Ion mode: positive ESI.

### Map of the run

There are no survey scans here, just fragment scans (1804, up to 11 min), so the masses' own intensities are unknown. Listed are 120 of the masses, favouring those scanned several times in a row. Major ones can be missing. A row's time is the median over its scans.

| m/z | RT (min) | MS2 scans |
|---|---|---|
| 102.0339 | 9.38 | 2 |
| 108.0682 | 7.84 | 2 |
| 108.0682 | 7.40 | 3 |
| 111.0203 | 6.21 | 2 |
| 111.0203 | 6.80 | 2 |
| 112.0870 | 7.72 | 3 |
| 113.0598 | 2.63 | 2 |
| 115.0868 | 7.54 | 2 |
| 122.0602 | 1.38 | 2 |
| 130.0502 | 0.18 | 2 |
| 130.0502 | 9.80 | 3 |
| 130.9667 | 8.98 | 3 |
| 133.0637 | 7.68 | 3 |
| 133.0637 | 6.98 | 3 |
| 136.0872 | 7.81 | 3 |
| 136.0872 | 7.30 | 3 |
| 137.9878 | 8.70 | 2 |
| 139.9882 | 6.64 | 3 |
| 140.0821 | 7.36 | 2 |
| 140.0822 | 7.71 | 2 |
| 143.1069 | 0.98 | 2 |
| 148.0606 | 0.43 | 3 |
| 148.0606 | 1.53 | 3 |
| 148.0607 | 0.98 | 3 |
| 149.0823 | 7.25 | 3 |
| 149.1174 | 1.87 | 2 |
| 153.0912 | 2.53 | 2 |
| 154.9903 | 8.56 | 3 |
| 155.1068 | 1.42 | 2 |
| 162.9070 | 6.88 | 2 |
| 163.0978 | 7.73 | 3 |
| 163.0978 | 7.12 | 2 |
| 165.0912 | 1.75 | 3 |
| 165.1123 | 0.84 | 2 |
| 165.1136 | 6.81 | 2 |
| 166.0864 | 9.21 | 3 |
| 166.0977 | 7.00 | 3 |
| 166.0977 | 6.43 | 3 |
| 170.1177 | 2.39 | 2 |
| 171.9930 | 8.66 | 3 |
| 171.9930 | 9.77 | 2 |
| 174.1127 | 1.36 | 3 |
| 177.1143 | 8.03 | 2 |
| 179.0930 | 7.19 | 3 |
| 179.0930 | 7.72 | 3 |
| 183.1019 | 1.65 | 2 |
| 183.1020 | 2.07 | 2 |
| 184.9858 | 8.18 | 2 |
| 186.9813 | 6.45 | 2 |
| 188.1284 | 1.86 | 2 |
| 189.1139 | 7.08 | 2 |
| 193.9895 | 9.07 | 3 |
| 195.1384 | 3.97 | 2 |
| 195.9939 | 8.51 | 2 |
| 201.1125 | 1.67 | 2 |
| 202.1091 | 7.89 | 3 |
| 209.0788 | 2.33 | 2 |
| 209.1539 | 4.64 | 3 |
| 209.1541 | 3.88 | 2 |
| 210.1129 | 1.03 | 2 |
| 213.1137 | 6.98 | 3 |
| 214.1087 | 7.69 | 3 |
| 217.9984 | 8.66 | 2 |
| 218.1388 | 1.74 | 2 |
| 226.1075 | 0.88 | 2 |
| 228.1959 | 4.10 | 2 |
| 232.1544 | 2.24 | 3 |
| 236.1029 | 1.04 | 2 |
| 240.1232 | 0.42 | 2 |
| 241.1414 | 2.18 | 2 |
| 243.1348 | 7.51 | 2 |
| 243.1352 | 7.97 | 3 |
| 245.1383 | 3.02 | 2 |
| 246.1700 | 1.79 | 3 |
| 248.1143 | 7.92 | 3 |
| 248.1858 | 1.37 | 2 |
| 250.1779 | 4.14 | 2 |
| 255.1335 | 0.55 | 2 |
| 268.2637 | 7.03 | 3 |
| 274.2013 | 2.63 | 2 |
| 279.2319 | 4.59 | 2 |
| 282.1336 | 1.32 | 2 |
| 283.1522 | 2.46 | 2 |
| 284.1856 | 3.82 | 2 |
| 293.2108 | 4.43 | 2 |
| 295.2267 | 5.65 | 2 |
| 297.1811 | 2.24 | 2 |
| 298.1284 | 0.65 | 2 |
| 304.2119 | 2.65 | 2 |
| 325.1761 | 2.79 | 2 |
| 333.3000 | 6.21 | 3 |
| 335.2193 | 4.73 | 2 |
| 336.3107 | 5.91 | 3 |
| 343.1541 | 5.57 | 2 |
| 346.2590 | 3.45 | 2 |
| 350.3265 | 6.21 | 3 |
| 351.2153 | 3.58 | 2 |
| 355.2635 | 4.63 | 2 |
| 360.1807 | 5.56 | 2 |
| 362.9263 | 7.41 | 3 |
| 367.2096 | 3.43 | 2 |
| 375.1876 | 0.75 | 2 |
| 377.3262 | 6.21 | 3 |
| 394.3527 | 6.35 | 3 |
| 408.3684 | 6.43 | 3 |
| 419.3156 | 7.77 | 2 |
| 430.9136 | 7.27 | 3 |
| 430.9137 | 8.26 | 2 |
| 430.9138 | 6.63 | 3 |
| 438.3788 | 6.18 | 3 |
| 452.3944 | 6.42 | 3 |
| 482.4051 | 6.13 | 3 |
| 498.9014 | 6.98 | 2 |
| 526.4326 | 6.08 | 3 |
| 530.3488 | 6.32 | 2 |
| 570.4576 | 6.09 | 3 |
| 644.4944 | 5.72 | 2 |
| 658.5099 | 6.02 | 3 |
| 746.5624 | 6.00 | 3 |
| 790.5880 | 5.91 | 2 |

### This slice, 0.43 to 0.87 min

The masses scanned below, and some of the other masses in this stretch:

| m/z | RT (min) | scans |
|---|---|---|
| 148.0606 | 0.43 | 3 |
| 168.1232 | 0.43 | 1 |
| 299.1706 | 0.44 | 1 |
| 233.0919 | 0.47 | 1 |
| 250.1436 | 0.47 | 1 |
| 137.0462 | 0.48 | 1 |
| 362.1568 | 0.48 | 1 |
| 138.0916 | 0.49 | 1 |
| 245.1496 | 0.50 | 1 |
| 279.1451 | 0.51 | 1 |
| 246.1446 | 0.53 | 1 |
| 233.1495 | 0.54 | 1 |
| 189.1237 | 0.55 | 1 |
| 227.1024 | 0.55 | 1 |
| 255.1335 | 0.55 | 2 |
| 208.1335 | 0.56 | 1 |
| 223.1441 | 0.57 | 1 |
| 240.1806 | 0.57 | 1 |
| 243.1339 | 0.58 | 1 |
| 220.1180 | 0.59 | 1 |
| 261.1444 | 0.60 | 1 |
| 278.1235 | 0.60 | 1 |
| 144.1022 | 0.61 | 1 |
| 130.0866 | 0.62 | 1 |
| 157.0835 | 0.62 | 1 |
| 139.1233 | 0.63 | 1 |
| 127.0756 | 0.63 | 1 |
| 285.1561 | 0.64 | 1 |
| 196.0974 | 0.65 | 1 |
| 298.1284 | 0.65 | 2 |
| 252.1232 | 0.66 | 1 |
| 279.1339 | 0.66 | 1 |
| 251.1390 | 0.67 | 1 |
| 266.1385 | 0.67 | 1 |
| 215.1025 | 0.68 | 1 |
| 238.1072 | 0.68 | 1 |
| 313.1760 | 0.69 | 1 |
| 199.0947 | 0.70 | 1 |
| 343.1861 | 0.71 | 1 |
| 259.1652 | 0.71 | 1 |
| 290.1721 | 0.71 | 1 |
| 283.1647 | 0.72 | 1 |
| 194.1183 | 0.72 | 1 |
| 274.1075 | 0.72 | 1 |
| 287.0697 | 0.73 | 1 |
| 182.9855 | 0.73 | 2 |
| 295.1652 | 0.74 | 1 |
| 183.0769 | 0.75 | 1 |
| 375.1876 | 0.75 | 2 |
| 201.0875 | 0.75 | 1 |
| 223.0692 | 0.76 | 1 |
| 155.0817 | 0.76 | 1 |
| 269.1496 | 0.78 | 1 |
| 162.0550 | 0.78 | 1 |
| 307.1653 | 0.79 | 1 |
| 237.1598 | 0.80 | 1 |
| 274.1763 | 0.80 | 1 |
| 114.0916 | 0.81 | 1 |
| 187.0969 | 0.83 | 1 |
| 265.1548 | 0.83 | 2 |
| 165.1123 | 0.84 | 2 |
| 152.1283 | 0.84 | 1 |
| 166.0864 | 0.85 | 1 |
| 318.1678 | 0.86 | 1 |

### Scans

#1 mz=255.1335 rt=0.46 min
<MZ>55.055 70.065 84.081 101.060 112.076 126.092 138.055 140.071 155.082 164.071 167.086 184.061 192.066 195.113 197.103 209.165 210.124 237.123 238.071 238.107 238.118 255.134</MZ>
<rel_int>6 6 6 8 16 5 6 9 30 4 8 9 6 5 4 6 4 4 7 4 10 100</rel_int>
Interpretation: Ion formula probably C12H19N2O4+. Estimated probability 0.56.
Annotated peaks:
- 255.134 = C12H19N2O4+ precursor
- 238.107 = C12H16NO4+ loss of NH3
- 237.123 = C12H17N2O3+ loss of H2O
- 195.113 = C10H15N2O2+ loss of C2H4O2
- 192.066 = C10H10NO3+
- 184.061 = C8H10NO4+ loss of C4H9N
- 164.071 = C9H10NO2+ loss of C3H9NO2
- 155.082 = C7H11N2O2+
- 140.071 = C7H10NO2+
- 138.055 = C7H8NO2+
- 126.092 = C7H12NO+
- 112.076 = C6H10NO+
- 101.060 = C5H9O2+
- 84.081 = C5H10N+
- 70.065 = C4H8N+
- 55.055 = C4H7+

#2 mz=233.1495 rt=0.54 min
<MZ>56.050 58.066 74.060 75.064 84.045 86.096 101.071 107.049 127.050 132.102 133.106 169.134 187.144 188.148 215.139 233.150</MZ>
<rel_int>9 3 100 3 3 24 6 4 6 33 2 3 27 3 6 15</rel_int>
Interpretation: Ion C10H21N2O4+, likely [M+H]+ of C10H20N2O4; structure open. Estimated probability 0.98. Likely class: Carboxylic acids and derivatives.
Annotated peaks:
- 233.150 = C10H21N2O4+ precursor
- 215.139 = C10H19N2O3+ loss of H2O
- 187.144 = C9H19N2O2+ loss of CH2O2
- 132.102 = C6H14NO2+
- 127.050 = C5H7N2O2+
- 101.071 = C4H9N2O+
- 86.096 = C5H12N+
- 74.060 = C3H8NO+
- 56.050 = C3H6N+

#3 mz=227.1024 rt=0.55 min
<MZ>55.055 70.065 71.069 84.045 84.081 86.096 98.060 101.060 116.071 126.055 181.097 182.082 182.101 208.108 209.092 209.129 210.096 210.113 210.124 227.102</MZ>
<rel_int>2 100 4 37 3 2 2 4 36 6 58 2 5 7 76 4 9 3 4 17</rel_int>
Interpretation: [M+H]+ of C10H14N2O4; probably Cyclo(Pro-Glu), O=C(O)CCC1NC(=O)C2CCCN2C1=O or a near isomer. Estimated probability 0.74. Likely class: Carboxylic acids and derivatives.
Annotated peaks:
- 227.102 = C10H15N2O4+ precursor
- 209.092 = C10H13N2O3+ loss of H2O
- 181.097 = C9H13N2O2+ loss of CH2O2
- 126.055 = C6H8NO2+
- 116.071 = C5H10NO2+
- 84.045 = C4H6NO+
- 70.065 = C4H8N+

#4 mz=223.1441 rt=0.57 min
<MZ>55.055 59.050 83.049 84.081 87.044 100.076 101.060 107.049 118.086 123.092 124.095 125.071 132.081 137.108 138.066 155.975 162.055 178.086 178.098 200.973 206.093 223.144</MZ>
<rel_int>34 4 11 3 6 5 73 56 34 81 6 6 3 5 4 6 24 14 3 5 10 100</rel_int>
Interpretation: Ion formula probably C12H19N2O2+. Estimated probability 0.87.
Annotated peaks:
- 223.144 = C12H19N2O2+ precursor
- 178.086 = C10H12NO2+ loss of C2H7N
- 137.108 = C8H13N2+ loss of C4H6O2
- 132.081 = C9H10N+ loss of C3H9NO2
- 125.071 = C6H9N2O+ loss of C6H10O
- 123.092 = C7H11N2+
- 118.086 = C5H12NO2+
- 107.049 = C7H7O+
- 101.060 = C5H9O2+
- 100.076 = C5H10NO+
- 87.044 = C4H7O2+
- 83.049 = C5H7O+
- 59.050 = C3H7O+
- 55.055 = C4H7+

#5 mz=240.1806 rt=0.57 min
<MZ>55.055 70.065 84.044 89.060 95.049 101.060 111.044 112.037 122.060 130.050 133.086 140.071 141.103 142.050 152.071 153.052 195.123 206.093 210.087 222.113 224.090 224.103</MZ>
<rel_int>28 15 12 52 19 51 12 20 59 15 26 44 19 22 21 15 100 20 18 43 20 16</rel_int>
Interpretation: Ion formula probably C10H26NO5+.

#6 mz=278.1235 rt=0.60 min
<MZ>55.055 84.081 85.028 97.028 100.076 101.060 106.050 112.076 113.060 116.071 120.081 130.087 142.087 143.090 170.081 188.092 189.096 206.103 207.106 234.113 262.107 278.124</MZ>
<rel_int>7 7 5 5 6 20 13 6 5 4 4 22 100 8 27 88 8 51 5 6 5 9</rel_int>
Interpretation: Ion C11H20NO7+, likely [M+H]+ of C11H19NO7; structure open. Estimated probability 0.99. Likely class: Carboxylic acids and derivatives.
Annotated peaks:
- 278.124 = C11H20NO7+ precursor
- 206.103 = C8H16NO5+ loss of C3H4O2
- 188.092 = C8H14NO4+ loss of C3H6O3
- 170.081 = C8H12NO3+
- 142.087 = C7H12NO2+
- 130.087 = C6H12NO2+
- 120.081 = C8H10N+
- 113.060 = C6H9O2+
- 112.076 = C6H10NO+
- 106.050 = C3H8NO3+
- 101.060 = C5H9O2+
- 100.076 = C5H10NO+
- 97.028 = C5H5O2+
- 85.028 = C4H5O2+
- 84.081 = C5H10N+
- 55.055 = C4H7+

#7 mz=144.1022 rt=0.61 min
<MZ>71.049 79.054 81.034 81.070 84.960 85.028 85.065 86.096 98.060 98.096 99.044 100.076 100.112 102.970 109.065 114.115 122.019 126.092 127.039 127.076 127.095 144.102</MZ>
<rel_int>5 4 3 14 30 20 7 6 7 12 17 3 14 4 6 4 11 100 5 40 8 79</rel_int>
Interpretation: Ion formula C7H14NO2+; adduct and structure open. Estimated probability 0.97.
Annotated peaks:
- 144.102 = C7H14NO2+ precursor
- 127.076 = C7H11O2+ loss of NH3
- 126.092 = C7H12NO+ loss of H2O
- 109.065 = C7H9O+ loss of H2O + NH3
- 100.112 = C6H14N+ loss of CO2
- 99.044 = C5H7O2+ loss of C2H7N
- 98.096 = C6H12N+ loss of CH2O2
- 98.060 = C5H8NO+ loss of C2H6O
- 86.096 = C5H12N+ loss of C2H2O2
- 85.065 = C5H9O+ loss of C2H5NO
- 85.028 = C4H5O2+ loss of C3H9N
- 81.070 = C6H9+ loss of CH5NO2
- 71.049 = C4H7O+ loss of C3H7NO

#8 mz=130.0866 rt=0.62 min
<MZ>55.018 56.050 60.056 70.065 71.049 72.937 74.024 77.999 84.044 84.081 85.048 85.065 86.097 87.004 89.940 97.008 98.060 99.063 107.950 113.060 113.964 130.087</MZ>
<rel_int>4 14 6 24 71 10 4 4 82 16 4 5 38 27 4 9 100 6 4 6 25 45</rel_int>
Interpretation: Ion C6H12NO2+, likely [M+H]+ of C6H11NO2; structure open. Estimated probability 0.74.
Annotated peaks:
- 130.087 = C6H12NO2+ precursor
- 113.060 = C6H9O2+ loss of NH3
- 98.060 = C5H8NO+ loss of CH4O
- 86.097 = C5H12N+ loss of CO2
- 85.065 = C5H9O+ loss of CH3NO
- 84.081 = C5H10N+ loss of CH2O2
- 84.044 = C4H6NO+ loss of C2H6O
- 71.049 = C4H7O+ loss of C2H5NO
- 70.065 = C4H8N+ loss of C2H4O2
- 56.050 = C3H6N+ loss of C3H6O2
- 55.018 = C3H3O+ loss of C3H9NO

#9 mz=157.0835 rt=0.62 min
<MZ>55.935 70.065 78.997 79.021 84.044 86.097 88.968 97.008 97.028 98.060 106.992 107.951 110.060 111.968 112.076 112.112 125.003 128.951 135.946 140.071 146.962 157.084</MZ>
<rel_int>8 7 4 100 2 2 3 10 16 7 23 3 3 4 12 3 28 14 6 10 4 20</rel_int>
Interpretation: Ion formula probably C6H14NaO3+. This scan alone may not settle the call. Much of the strong signal is not assigned to this ion.

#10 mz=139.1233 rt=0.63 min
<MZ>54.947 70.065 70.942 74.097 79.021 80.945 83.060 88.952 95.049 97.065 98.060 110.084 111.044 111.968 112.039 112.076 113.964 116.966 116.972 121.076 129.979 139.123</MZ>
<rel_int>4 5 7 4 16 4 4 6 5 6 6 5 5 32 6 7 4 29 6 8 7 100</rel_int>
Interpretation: Ion formula probably C8H15N2+. This spectrum alone may not be enough to confirm it.

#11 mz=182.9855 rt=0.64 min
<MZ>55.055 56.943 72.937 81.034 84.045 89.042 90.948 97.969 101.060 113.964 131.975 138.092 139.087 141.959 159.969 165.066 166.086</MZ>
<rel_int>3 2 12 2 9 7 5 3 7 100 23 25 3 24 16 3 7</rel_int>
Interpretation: Reads as inorganic or metal-containing ion. Estimated probability 0.80.

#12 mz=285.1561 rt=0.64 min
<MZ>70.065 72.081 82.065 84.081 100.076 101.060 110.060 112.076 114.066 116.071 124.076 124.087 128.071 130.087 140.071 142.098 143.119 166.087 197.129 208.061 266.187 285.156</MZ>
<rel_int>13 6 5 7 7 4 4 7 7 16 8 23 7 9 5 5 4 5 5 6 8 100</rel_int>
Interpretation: Ion formula probably C12H21N4O4+. Estimated probability 0.50.
Annotated peaks:
- 285.156 = C12H21N4O4+ precursor
- 197.129 = C10H17N2O2+ loss of C2H4N2O2
- 166.087 = C9H12NO2+
- 143.119 = C7H15N2O+
- 142.098 = C6H12N3O+
- 140.071 = C7H10NO2+
- 130.087 = C6H12NO2+
- 128.071 = C6H10NO2+
- 124.087 = C6H10N3+
- 124.076 = C7H10NO+
- 116.071 = C5H10NO2+
- 114.066 = C4H8N3O+
- 112.076 = C6H10NO+
- 110.060 = C6H8NO+
- 101.060 = C5H9O2+
- 100.076 = C5H10NO+
- 84.081 = C5H10N+
- 82.065 = C5H8N+
- 72.081 = C4H10N+
- 70.065 = C4H8N+

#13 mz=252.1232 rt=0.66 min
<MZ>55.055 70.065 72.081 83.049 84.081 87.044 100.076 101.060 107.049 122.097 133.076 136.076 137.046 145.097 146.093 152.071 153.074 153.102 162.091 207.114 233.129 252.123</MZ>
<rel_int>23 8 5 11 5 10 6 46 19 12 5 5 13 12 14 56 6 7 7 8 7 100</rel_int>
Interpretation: Ion formula C13H18NO4+; adduct and structure open. This scan alone may not settle the call. Estimated probability 0.95.
Annotated peaks:
- 252.123 = C13H18NO4+ precursor
- 162.091 = C10H12NO+ loss of C3H6O3
- 152.071 = C8H10NO2+
- 136.076 = C8H10NO+
- 122.097 = C8H12N+
- 107.049 = C7H7O+
- 101.060 = C5H9O2+
- 100.076 = C5H10NO+
- 87.044 = C4H7O2+
- 84.081 = C5H10N+
- 83.049 = C5H7O+
- 72.081 = C4H10N+
- 70.065 = C4H8N+
- 55.055 = C4H7+

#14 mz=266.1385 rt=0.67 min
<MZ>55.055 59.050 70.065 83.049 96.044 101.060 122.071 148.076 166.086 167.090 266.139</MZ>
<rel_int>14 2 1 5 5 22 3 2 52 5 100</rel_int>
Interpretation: Ion formula probably C14H20NO4+. Estimated probability 0.83.
Annotated peaks:
- 266.139 = C14H20NO4+ precursor
- 166.086 = C9H12NO2+
- 101.060 = C5H9O2+
- 96.044 = C5H6NO+
- 83.049 = C5H7O+
- 59.050 = C3H7O+
- 55.055 = C4H7+

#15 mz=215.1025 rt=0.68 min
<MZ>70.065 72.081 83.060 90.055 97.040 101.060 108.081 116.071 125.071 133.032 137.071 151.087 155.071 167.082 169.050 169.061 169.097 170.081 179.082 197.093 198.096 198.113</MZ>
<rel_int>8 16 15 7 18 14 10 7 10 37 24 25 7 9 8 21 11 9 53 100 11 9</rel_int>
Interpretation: Ion C9H15N2O4+, likely [M+H]+ of C9H14N2O4; structure open. Estimated probability 0.89.
Annotated peaks:
- 197.093 = C9H13N2O3+ loss of H2O
- 179.082 = C9H11N2O2+ loss of 2 H2O
- 170.081 = C8H12NO3+ loss of CH3NO
- 169.097 = C8H13N2O2+ loss of CH2O2
- 169.061 = C7H9N2O3+ loss of C2H6O
- 169.050 = C8H9O4+ loss of CH6N2
- 167.082 = C8H11N2O2+ loss of CH4O2
- 155.071 = C8H11O3+ loss of CH4N2O
- 151.087 = C8H11N2O+ loss of CH2O2 + H2O
- 137.071 = C7H9N2O+ loss of C2H6O3
- 125.071 = C6H9N2O+ loss of C3H6O3
- 116.071 = C5H10NO2+ loss of C4H5NO2
- 108.081 = C7H10N+
- 101.060 = C5H9O2+
- 97.040 = C4H5N2O+
- 90.055 = C3H8NO2+
- 83.060 = C4H7N2+
- 72.081 = C4H10N+
- 70.065 = C4H8N+
Chance of each structure for C9H14N2O4 [M+H]+:
- 0.09 O=C(O)CCCC1OCC2NC(=O)NC21 (in silico)
- 0.04 O=C1NC(O)C=CN1C1CCC(CO)O1
- 0.03 O=C(O)CCC1(C2CC2)NC(O)NC1=O
- 0.84 not listed

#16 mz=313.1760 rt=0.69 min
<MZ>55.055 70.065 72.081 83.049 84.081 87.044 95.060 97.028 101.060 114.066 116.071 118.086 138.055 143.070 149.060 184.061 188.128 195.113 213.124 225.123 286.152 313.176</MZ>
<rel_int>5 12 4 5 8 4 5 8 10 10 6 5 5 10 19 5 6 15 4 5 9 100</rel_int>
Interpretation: Ion formula probably C15H25N2O5+. Estimated probability 0.59.
Annotated peaks:
- 313.176 = C15H25N2O5+ precursor
- 286.152 = C13H22N2O5+•
- 213.124 = C10H17N2O3+
- 195.113 = C10H15N2O2+
- 188.128 = C9H18NO3+
- 184.061 = C8H10NO4+
- 149.060 = C9H9O2+
- 143.070 = C7H11O3+
- 138.055 = C7H8NO2+
- 118.086 = C5H12NO2+
- 116.071 = C5H10NO2+
- 101.060 = C5H9O2+
- 97.028 = C5H5O2+
- 95.060 = C5H7N2+
- 87.044 = C4H7O2+
- 84.081 = C5H10N+
- 83.049 = C5H7O+
- 72.081 = C4H10N+
- 70.065 = C4H8N+
- 55.055 = C4H7+

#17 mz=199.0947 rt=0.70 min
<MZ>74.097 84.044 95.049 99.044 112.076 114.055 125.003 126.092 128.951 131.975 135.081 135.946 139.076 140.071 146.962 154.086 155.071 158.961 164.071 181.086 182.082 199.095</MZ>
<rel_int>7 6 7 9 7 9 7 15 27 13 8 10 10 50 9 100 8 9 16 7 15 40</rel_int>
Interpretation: Ion formula probably C8H16NaO4+. Another ion of the same compound would help confirm this. Much of the strong signal is not assigned to this ion.

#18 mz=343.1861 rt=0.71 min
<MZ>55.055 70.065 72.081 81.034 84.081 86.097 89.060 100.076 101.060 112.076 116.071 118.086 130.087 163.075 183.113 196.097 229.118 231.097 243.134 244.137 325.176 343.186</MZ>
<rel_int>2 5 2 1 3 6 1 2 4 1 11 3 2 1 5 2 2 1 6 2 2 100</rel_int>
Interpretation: Ion formula probably C16H27N2O6+. This scan alone may not settle the call. Estimated probability 0.72.
Annotated peaks:
- 343.186 = C16H27N2O6+ precursor
- 325.176 = C16H25N2O5+ loss of H2O
- 243.134 = C11H19N2O4+
- 231.097 = C9H15N2O5+
- 229.118 = C10H17N2O4+
- 196.097 = C10H14NO3+
- 183.113 = C9H15N2O2+
- 163.075 = C10H11O2+
- 130.087 = C6H12NO2+
- 118.086 = C5H12NO2+
- 116.071 = C5H10NO2+
- 112.076 = C6H10NO+
- 101.060 = C5H9O2+
- 100.076 = C5H10NO+
- 89.060 = C4H9O2+
- 86.097 = C5H12N+
- 84.081 = C5H10N+
- 81.034 = C5H5O+
- 72.081 = C4H10N+
- 70.065 = C4H8N+
- 55.055 = C4H7+

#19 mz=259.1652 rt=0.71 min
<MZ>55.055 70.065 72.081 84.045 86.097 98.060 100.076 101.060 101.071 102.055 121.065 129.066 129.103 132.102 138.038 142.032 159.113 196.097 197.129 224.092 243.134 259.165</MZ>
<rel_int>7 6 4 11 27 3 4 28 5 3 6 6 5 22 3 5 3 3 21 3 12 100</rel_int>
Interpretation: Ion formula C12H23N2O4+; adduct and structure open. Estimated probability 0.93. Likely class: Carboxylic acids and derivatives.
Annotated peaks:
- 259.165 = C12H23N2O4+ precursor
- 243.134 = C11H19N2O4+ loss of CH4
- 197.129 = C10H17N2O2+ loss of C2H6O2
- 196.097 = C10H14NO3+
- 159.113 = C7H15N2O2+
- 132.102 = C6H14NO2+
- 129.103 = C6H13N2O+
- 129.066 = C5H9N2O2+
- 121.065 = C8H9O+
- 102.055 = C4H8NO2+
- 101.071 = C4H9N2O+
- 101.060 = C5H9O2+
- 100.076 = C5H10NO+
- 98.060 = C5H8NO+
- 86.097 = C5H12N+
- 84.045 = C4H6NO+
- 72.081 = C4H10N+
- 70.065 = C4H8N+
- 55.055 = C4H7+

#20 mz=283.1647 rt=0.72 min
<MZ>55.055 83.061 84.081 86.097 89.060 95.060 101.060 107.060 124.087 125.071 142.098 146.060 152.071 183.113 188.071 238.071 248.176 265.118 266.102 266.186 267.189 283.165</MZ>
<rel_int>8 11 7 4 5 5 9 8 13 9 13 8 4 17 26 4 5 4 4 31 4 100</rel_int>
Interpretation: Ion formula probably C14H23N2O4+. This scan alone may not settle the call. Estimated probability 0.81.
Annotated peaks:
- 283.165 = C14H23N2O4+ precursor
- 188.071 = C11H10NO2+
- 183.113 = C9H15N2O2+
- 152.071 = C8H10NO2+
- 146.060 = C9H8NO+
- 125.071 = C6H9N2O+
- 107.060 = C6H7N2+
- 101.060 = C5H9O2+
- 95.060 = C5H7N2+
- 86.097 = C5H12N+
- 84.081 = C5H10N+
- 83.061 = C4H7N2+
- 55.055 = C4H7+

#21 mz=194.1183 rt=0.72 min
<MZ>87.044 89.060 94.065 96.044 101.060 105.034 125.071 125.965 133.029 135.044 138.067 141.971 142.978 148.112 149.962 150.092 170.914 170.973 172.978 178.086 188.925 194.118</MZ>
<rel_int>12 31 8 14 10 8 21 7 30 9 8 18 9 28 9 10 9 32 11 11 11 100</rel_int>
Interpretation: Ion formula probably C11H16NO2+. This scan alone may not settle the call.

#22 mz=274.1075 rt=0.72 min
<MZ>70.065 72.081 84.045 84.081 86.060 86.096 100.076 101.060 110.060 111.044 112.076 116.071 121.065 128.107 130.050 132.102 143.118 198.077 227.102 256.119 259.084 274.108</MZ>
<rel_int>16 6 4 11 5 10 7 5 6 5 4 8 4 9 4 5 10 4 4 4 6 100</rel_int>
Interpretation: Ion formula probably C15H16NO4+. Estimated probability 0.58.
Annotated peaks:
- 274.108 = C15H16NO4+ precursor
- 259.084 = C14H13NO4+•
- 198.077 = C9H12NO4+ loss of C6H4
- 130.050 = C5H8NO3+
- 121.065 = C8H9O+
- 116.071 = C5H10NO2+
- 112.076 = C6H10NO+
- 111.044 = C6H7O2+
- 110.060 = C6H8NO+
- 101.060 = C5H9O2+
- 100.076 = C5H10NO+
- 86.060 = C4H8NO+
- 84.081 = C5H10N+
- 84.045 = C4H6NO+
- 72.081 = C4H10N+
- 70.065 = C4H8N+
Chance of each structure for C15H15NO4 [M+H]+:
- 0.15 7-(2-oxo-2-pyrrolidin-1-ylethoxy)chromen-2-one, O=C(COc1ccc2ccc(=O)oc2c1)N1CCCC1
- 0.85 not listed

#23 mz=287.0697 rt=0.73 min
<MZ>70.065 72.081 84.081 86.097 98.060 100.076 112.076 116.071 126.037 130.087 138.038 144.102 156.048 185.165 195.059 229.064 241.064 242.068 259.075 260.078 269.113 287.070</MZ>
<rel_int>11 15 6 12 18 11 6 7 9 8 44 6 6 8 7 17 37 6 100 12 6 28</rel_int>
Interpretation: Ion C11H15N2O5S+, likely [M+H]+ of C11H14N2O5S; structure open. Estimated probability 0.74.
Annotated peaks:
- 287.070 = C11H15N2O5S+ precursor
- 259.075 = C10H15N2O4S+ loss of CO
- 241.064 = C10H13N2O3S+ loss of CH2O2
- 229.064 = C9H13N2O3S+ loss of C2H2O2
- 195.059 = C9H11N2OS+ loss of C2H4O4
- 156.048 = C7H10NOS+
- 138.038 = C7H8NS+
- 130.087 = C6H12NO2+
- 126.037 = C6H8NS+
- 116.071 = C5H10NO2+
- 112.076 = C6H10NO+
- 100.076 = C5H10NO+
- 98.060 = C5H8NO+
- 86.097 = C5H12N+
- 84.081 = C5H10N+
- 72.081 = C4H10N+
- 70.065 = C4H8N+

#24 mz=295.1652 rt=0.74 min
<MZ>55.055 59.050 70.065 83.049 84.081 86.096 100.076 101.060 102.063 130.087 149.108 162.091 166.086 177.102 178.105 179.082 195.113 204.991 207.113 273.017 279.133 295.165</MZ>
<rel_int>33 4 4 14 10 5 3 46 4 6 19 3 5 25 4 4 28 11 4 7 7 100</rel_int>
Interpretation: Ion formula probably C15H23N2O4+. Estimated probability 0.81.
Annotated peaks:
- 295.165 = C15H23N2O4+ precursor
- 207.113 = C11H15N2O2+ loss of C4H8O2
- 195.113 = C10H15N2O2+
- 179.082 = C9H11N2O2+
- 177.102 = C10H13N2O+
- 166.086 = C9H12NO2+
- 162.091 = C10H12NO+
- 149.108 = C9H13N2+
- 130.087 = C6H12NO2+
- 101.060 = C5H9O2+
- 100.076 = C5H10NO+
- 86.096 = C5H12N+
- 84.081 = C5H10N+
- 83.049 = C5H7O+
- 70.065 = C4H8N+
- 59.050 = C3H7O+
- 55.055 = C4H7+

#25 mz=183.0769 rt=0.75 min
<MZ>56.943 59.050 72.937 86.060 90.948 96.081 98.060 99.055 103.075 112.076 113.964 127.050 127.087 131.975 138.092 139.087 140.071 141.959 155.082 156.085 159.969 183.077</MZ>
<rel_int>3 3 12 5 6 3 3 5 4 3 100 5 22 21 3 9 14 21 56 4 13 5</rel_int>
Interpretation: Ion formula C8H11N2O3+; adduct and structure open. Another ion of the same compound would help confirm this. Much of the strong signal is not assigned to this ion.

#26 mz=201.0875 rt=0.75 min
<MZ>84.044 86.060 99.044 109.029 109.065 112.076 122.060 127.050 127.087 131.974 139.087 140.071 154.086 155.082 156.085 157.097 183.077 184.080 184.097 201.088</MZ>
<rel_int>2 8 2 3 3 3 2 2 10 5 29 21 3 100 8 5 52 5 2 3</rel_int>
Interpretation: Ion C8H13N2O4+, likely [M+H]+ of C8H12N2O4; structure open. Estimated probability 0.96.
Annotated peaks:
- 201.088 = C8H13N2O4+ precursor
- 183.077 = C8H11N2O3+ loss of H2O
- 157.097 = C7H13N2O2+ loss of CO2
- 155.082 = C7H11N2O2+ loss of CH2O2
- 140.071 = C7H10NO2+ loss of CH3NO2
- 139.087 = C7H11N2O+ loss of CH2O3
- 127.087 = C6H11N2O+ loss of C2H2O3
- 86.060 = C4H8NO+

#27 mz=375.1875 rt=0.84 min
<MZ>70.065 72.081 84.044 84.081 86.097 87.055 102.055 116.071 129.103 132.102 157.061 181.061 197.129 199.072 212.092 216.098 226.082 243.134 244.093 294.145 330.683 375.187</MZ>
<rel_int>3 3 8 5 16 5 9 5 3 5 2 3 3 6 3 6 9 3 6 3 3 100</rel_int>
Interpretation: Tentatively Asn-Glu-Ile, CCC(C)C(NC(=O)C(CCC(=O)O)NC(=O)C(N)CC(N)=O)C(=O)O or a related isomer (C15H26N4O7, [M+H]+). Estimated probability 0.52.
Annotated peaks:
- 375.187 = C15H27N4O7+ precursor
- 294.145 = C14H20N3O4+
- 244.093 = C9H14N3O5+
- 243.134 = C11H19N2O4+
- 226.082 = C9H12N3O4+
- 216.098 = C8H14N3O4+
- 212.092 = C10H14NO4+
- 199.072 = C8H11N2O4+
- 197.129 = C10H17N2O2+
- 181.061 = C8H9N2O3+
- 157.061 = C6H9N2O3+
- 132.102 = C6H14NO2+
- 129.103 = C6H13N2O+
- 116.071 = C5H10NO2+
- 102.055 = C4H8NO2+
- 87.055 = C3H7N2O+
- 86.097 = C5H12N+
- 84.081 = C5H10N+
- 84.044 = C4H6NO+
- 72.081 = C4H10N+
- 70.065 = C4H8N+
Chance of each structure for C15H26N4O7 [M+H]+:
- 0.34 Asn-Glu-Ile, CCC(C)C(NC(=O)C(CCC(=O)O)NC(=O)C(N)CC(N)=O)C(=O)O
- 0.03 Asn-Glu-Leu, CC(C)CC(NC(=O)C(CCC(=O)O)NC(=O)C(N)CC(N)=O)C(=O)O
- 0.63 not listed

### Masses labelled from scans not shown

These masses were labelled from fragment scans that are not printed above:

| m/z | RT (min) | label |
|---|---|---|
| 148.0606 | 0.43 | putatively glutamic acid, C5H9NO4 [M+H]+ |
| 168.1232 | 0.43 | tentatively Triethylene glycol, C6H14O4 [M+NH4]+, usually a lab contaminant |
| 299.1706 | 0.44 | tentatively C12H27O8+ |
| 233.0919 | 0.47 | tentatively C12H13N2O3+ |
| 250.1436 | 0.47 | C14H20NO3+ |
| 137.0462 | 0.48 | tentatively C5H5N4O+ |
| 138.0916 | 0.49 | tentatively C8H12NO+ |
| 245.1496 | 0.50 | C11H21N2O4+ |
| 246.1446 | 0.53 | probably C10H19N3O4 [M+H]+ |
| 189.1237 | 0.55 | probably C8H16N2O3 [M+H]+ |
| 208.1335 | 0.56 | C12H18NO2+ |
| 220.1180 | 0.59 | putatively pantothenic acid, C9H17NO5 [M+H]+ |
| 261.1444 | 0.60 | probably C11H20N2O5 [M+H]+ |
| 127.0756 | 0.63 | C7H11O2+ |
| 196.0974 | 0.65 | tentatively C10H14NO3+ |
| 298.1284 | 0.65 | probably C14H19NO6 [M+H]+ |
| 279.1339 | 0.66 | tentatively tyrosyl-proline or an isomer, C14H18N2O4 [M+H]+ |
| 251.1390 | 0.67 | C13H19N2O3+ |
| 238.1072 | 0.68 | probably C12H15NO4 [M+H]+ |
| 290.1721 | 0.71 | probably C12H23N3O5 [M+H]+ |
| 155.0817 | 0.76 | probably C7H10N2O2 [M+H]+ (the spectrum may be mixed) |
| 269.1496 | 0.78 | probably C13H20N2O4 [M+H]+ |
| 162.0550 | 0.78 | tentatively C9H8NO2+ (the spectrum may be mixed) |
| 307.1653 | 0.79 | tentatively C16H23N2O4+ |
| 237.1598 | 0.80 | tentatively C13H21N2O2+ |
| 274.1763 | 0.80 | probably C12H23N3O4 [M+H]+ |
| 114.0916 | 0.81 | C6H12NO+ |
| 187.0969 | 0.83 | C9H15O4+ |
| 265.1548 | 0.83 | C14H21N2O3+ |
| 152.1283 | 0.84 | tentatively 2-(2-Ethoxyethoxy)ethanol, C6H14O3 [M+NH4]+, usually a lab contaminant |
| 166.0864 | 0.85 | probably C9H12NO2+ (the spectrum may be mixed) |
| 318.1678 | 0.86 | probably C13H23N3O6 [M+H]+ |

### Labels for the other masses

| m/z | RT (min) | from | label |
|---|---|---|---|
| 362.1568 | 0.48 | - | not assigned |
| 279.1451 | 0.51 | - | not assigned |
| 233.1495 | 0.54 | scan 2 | probably C10H20N2O4 [M+H]+ |
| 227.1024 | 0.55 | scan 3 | likely Cyclo(Pro-Glu) or an isomer, C10H14N2O4 [M+H]+ |
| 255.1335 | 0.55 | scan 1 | tentatively C12H19N2O4+ |
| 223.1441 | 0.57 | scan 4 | tentatively C12H19N2O2+ |
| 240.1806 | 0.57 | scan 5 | tentatively C10H26NO5+ |
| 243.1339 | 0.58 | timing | probably [M+H-H2O]+ of the molecule that gives 261.1444 (C11H20N2O5) |
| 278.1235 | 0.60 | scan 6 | probably C11H19NO7 [M+H]+ |
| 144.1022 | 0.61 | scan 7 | C7H14NO2+ |
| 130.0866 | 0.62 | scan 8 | probably C6H11NO2 [M+H]+ |
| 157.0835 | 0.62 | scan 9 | tentatively C6H14NaO3+ (the spectrum may be mixed) |
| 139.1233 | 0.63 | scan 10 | tentatively C8H15N2+ |
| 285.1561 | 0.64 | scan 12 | tentatively C12H21N4O4+ |
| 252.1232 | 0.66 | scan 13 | probably C13H18NO4+ |
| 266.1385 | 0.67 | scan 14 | tentatively C14H20NO4+ |
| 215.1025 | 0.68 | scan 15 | probably C9H14N2O4 [M+H]+ |
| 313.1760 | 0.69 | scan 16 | tentatively C15H25N2O5+ |
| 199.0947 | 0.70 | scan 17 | tentatively C8H16NaO4+ (the spectrum may be mixed) |
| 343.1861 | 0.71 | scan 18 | tentatively C16H27N2O6+ |
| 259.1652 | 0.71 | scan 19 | C12H23N2O4+ |
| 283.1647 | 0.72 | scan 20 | tentatively C14H23N2O4+ |
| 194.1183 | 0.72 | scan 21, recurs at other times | tentatively C11H16NO2+ (perhaps background, or a peak's tail) |
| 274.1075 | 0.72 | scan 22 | tentatively C15H16NO4+ |
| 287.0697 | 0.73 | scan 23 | probably C11H14N2O5S [M+H]+ |
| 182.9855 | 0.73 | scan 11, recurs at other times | probably an inorganic or metal-containing ion (perhaps background, or a peak's tail) |
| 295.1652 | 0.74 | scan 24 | tentatively C15H23N2O4+ |
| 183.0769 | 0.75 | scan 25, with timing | probably [M+H-H2O]+ of the molecule that gives 201.0875 (C8H12N2O4) |
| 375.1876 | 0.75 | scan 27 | tentatively Asn-Glu-Ile or an isomer, C15H26N4O7 [M+H]+ |
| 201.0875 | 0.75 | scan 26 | probably C8H12N2O4 [M+H]+ |
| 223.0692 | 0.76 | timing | probably [M+Na]+ of the molecule that gives 201.0875 (C8H12N2O4) |
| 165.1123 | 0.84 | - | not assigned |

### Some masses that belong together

- At 0.60 min, 2 masses probably come from one molecule, C11H20N2O5: 261.1444 [M+H]+ and 243.1339 [M+H-H2O]+.
- At 0.75 min, 3 masses probably come from one molecule, C8H12N2O4: 201.0875 [M+H]+, 223.0692 [M+Na]+ and 183.0769 [M+H-H2O]+.